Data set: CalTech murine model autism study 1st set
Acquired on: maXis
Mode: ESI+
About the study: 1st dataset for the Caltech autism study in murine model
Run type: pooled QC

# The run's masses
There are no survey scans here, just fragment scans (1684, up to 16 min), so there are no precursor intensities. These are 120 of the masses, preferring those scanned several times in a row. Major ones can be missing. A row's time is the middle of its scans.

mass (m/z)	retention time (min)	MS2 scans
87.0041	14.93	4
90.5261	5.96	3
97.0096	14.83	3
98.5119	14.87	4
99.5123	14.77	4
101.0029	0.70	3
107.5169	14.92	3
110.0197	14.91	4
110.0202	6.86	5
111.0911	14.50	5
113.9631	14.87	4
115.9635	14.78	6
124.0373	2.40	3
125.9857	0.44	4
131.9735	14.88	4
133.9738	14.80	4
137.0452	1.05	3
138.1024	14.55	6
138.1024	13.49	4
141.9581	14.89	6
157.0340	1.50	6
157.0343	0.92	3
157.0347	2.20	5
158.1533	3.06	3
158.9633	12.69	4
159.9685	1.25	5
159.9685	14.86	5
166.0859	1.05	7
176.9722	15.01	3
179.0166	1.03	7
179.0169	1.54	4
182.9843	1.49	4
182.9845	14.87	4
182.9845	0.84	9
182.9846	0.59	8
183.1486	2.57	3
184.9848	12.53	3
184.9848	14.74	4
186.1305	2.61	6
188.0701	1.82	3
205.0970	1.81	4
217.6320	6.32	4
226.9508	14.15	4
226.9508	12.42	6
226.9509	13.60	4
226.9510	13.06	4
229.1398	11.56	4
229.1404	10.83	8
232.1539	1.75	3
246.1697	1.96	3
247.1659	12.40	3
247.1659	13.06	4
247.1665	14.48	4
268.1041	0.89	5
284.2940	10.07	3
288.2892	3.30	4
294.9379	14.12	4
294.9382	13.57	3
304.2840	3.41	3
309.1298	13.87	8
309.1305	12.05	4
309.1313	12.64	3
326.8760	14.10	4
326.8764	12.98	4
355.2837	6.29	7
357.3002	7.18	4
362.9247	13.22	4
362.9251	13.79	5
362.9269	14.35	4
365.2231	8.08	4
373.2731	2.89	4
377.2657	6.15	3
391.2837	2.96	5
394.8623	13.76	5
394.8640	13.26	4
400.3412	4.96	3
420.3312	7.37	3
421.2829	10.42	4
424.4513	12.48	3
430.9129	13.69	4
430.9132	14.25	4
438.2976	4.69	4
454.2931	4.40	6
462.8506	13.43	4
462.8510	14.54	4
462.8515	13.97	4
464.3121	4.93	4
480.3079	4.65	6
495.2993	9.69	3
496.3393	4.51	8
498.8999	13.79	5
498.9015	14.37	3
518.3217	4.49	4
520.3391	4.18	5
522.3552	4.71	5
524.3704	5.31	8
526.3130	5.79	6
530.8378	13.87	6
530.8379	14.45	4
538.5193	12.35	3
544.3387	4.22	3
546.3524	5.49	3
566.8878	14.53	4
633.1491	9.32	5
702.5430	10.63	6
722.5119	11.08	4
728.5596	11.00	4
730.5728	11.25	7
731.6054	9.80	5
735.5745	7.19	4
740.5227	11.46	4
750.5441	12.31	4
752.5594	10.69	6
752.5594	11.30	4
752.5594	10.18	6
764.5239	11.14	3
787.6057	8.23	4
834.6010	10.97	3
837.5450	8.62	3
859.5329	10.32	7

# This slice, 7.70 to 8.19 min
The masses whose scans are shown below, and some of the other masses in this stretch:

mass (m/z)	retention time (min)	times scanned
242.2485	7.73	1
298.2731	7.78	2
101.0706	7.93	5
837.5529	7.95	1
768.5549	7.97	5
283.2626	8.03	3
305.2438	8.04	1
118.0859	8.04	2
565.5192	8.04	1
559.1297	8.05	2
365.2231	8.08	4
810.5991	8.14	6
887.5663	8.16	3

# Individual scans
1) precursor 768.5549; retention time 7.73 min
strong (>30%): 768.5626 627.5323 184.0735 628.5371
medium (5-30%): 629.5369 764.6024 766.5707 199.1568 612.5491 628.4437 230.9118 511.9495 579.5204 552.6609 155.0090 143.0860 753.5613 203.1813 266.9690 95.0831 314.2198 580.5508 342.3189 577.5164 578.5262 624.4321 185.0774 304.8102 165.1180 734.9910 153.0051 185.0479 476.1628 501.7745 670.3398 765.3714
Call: Precursor loses C2H8NO4P to 627.5323. Low-mass fragments fit 143.0860 C11H11+.

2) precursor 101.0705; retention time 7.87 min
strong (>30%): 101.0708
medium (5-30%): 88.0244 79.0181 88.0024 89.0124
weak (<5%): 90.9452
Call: Best ion formula, uncertain: C4H9N2O+.

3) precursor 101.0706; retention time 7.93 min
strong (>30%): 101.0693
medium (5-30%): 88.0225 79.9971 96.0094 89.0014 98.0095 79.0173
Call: Best ion formula, uncertain: C4H9N2O+.

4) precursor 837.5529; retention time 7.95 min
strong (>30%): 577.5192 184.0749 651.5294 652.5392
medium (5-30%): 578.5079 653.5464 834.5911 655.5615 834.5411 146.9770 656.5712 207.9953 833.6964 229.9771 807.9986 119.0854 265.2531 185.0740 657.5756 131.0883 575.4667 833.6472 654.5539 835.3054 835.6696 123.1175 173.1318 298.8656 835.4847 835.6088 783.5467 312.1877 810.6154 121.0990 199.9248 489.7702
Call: Low-mass fragments fit 173.1318 C13H17+, 123.1175 C9H15+, 119.0854 C9H11+.

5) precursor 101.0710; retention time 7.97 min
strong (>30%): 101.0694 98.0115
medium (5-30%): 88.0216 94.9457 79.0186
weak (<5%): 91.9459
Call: Ion formula C4H9N2O+; adduct and structure open. A better scan would help confirm this.

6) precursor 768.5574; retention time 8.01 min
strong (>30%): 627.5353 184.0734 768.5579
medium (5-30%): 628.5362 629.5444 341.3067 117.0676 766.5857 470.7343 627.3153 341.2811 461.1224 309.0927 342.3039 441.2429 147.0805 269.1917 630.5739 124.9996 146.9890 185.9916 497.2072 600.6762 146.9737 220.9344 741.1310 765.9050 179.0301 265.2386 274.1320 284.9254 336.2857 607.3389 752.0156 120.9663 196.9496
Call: Best ion formula, uncertain: C43H79NO8P+. Confidence 0.58. Class: Glycerophospholipids.
Peak assignments:
  124.9996 C2H6O4P+
  147.0805 C10H11O+
  184.0734 C5H15NO4P+
  341.2811 C24H37O+
  341.3067 C24H39N+•
  627.5353 C41H71O4+ (loss of C2H8NO4P)
  768.5579 C43H79NO8P+ precursor

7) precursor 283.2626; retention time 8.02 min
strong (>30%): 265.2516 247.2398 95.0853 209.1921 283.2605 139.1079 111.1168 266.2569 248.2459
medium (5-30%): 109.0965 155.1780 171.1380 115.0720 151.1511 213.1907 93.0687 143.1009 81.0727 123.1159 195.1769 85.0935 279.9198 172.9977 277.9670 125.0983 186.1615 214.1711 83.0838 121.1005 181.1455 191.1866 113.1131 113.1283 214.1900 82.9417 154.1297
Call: Ion formula C18H35O2+; adduct and structure open. May be an in-source fragment. Some main peaks are unassigned, so the spectrum may be mixed.

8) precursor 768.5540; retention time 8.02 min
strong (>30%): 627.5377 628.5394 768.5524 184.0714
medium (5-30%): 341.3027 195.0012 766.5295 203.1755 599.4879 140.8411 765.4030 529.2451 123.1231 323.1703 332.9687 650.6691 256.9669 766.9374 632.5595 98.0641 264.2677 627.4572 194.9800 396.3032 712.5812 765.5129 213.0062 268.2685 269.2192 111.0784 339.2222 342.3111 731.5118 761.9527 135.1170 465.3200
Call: Ion formula C43H79NO8P+; adduct and structure open. Confidence 1.00. Class: Glycerophospholipids.
Peak assignments:
  135.1170 C10H15+
  184.0714 C5H15NO4P+
  264.2677 C18H34N+
  341.3027 C21H41O3+
  628.5394 C37H75NO4P+ (loss of C6H4O4)
  632.5595 C40H74NO4+ (loss of C3H5O4P)
  768.5524 C43H79NO8P+ precursor

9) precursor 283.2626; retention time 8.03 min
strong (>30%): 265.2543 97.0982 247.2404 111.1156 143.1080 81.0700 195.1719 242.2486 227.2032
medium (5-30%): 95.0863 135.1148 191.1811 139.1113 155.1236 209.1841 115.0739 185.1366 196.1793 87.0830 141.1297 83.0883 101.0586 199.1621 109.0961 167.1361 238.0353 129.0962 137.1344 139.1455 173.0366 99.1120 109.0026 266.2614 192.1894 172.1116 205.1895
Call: Ion formula C18H35O2+; adduct and structure open. May be an in-source fragment. Some main peaks are unassigned, so the spectrum may be mixed.

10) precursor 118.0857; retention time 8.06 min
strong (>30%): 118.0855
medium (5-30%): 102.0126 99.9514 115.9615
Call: Best ion formula, uncertain: C5H12NO2+.

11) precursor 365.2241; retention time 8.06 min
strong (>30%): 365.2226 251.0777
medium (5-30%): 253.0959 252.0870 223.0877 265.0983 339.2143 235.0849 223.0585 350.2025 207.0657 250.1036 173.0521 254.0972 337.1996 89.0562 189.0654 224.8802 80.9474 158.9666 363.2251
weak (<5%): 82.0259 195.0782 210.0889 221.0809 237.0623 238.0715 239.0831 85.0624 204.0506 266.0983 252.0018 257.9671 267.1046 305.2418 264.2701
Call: Best ion formula, uncertain: C23H29N2O2+.

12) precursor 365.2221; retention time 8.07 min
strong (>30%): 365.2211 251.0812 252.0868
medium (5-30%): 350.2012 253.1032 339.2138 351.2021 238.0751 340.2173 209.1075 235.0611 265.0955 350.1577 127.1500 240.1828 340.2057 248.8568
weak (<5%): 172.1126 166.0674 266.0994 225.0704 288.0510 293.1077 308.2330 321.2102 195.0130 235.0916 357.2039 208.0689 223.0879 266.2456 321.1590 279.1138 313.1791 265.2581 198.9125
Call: Ion C23H29N2O2+, likely [M+H]+ of C23H28N2O2; structure open. Confidence 0.84.
Chance of each structure for C23H28N2O2 [M+H]+:
  1-(methylamino)-4-(octylamino)anthracene-9,10-dione, CCCCCCCCNc1ccc(NC)c2c1C(=O)c1ccccc1C2=O (0.09)
  1-(butylamino)-4-(3-methylbutylamino)anthracene-9,10-dione, CCCCNc1ccc(NCCC(C)C)c2c1C(=O)c1ccccc1C2=O (0.08)
  1-(butylamino)-4-(pentan-2-ylamino)anthracene-9,10-dione, CCCCNc1ccc(NC(C)CCC)c2c1C(=O)c1ccccc1C2=O (0.06)
  CCCCNc1ccc(N(C)CCCC)c2c1C(=O)c1ccccc1C2=O (in silico) (0.05)
  CCCCCNc1ccc(NCCCC)c2c1C(=O)c1ccccc1C2=O (in silico) (0.03)
  something else (0.69)
Peak assignments:
  172.1126 C12H14N+ (loss of C11H15NO2)
  209.1075 C14H13N2+ (loss of C9H16O2)
  235.0611 C15H9NO2+•
  251.0812 C15H11N2O2+ (loss of C8H18)
  252.0868 C15H12N2O2+•
  265.0955 C16H13N2O2+ (loss of C7H16)
  279.1138 C17H15N2O2+ (loss of C6H14)
  321.1590 C20H21N2O2+ (loss of C3H8)
  365.2211 C23H29N2O2+ precursor

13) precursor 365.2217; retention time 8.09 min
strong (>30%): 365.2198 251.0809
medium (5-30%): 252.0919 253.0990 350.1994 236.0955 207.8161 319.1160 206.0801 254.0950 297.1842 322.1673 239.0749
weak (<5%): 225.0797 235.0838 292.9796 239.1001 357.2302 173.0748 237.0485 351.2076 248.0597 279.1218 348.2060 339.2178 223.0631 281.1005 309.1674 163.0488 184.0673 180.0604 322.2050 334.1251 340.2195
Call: Ion C23H29N2O2+, likely [M+H]+ of C23H28N2O2; structure open. Confidence 0.81.
Chance of each structure for C23H28N2O2 [M+H]+:
  1-(butylamino)-4-(3-methylbutylamino)anthracene-9,10-dione, CCCCNc1ccc(NCCC(C)C)c2c1C(=O)c1ccccc1C2=O (0.15)
  1-(methylamino)-4-(octylamino)anthracene-9,10-dione, CCCCCCCCNc1ccc(NC)c2c1C(=O)c1ccccc1C2=O (0.08)
  CCCCCNc1ccc(NCCCC)c2c1C(=O)c1ccccc1C2=O (in silico) (0.03)
  something else (0.74)
Peak assignments:
  163.0488 C8H7N2O2+
  251.0809 C15H11N2O2+ (loss of C8H18)
  297.1842 C20H25O2+ (loss of C3H4N2)
  350.1994 C22H26N2O2+•
  351.2076 C22H27N2O2+ (loss of CH2)
  365.2198 C23H29N2O2+ precursor

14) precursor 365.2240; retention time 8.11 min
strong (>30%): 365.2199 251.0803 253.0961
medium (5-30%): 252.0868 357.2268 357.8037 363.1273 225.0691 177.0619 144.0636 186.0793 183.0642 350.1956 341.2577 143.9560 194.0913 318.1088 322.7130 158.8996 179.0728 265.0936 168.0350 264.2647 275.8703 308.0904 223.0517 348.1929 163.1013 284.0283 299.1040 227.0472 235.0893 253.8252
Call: Best ion formula, uncertain: C23H29N2O2+. A better scan would help confirm this.

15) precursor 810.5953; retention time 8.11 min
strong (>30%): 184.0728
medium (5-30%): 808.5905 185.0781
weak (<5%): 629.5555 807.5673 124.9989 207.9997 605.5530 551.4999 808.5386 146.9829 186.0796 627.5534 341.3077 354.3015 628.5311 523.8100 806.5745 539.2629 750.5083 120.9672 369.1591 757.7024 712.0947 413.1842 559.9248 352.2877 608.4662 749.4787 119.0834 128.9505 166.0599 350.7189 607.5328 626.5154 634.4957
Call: Ion C46H85NO8P+, likely [M+H]+ of C46H84NO8P; structure open. Confidence 0.92. Class: Glycerophospholipids.
Peak assignments:
  184.0728 C5H15NO4P+

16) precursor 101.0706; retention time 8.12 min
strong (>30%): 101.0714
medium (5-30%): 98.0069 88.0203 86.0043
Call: Ion C4H9N2O+, likely [M+H]+ of C4H8N2O; structure open.

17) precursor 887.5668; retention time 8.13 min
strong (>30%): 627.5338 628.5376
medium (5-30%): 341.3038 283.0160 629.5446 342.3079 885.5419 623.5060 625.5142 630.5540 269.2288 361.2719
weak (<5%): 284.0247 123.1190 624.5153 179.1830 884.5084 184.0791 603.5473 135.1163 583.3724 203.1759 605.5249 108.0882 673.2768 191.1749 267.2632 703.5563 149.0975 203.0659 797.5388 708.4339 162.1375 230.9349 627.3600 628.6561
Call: Tentatively the lipid PI 38:4 (C47H83O13P, [M+H]+). A better scan would help confirm this. Confidence 0.69.
Peak assignments:
  283.0160 C15H8O4P+
  341.3038 C21H41O3+
  361.2719 C23H37O3+
  623.5060 C34H71O9+
  627.5338 C41H71O4+
  629.5446 C41H73O4+

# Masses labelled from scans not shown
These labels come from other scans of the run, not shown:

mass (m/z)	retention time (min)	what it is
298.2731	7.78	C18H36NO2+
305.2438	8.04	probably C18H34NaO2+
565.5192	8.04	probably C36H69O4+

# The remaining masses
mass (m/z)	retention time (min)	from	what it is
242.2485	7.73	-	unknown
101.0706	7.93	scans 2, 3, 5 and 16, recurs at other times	probably C4H8N2O [M+H]+ (perhaps background, or a peak's tail)
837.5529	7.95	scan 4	unknown
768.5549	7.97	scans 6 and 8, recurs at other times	tentatively C43H79NO8P+ (perhaps background, or a peak's tail)
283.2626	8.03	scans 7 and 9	probably C18H35O2+ (the spectrum may be mixed)
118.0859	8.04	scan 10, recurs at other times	tentatively C5H12NO2+ (perhaps background, or a peak's tail)
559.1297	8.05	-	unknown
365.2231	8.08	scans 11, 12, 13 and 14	probably C23H28N2O2 [M+H]+
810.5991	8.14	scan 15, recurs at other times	probably C46H84NO8P [M+H]+ (perhaps background, or a peak's tail)
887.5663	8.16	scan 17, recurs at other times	tentatively PI 38:4, C47H83O13P [M+H]+ (perhaps background, or a peak's tail)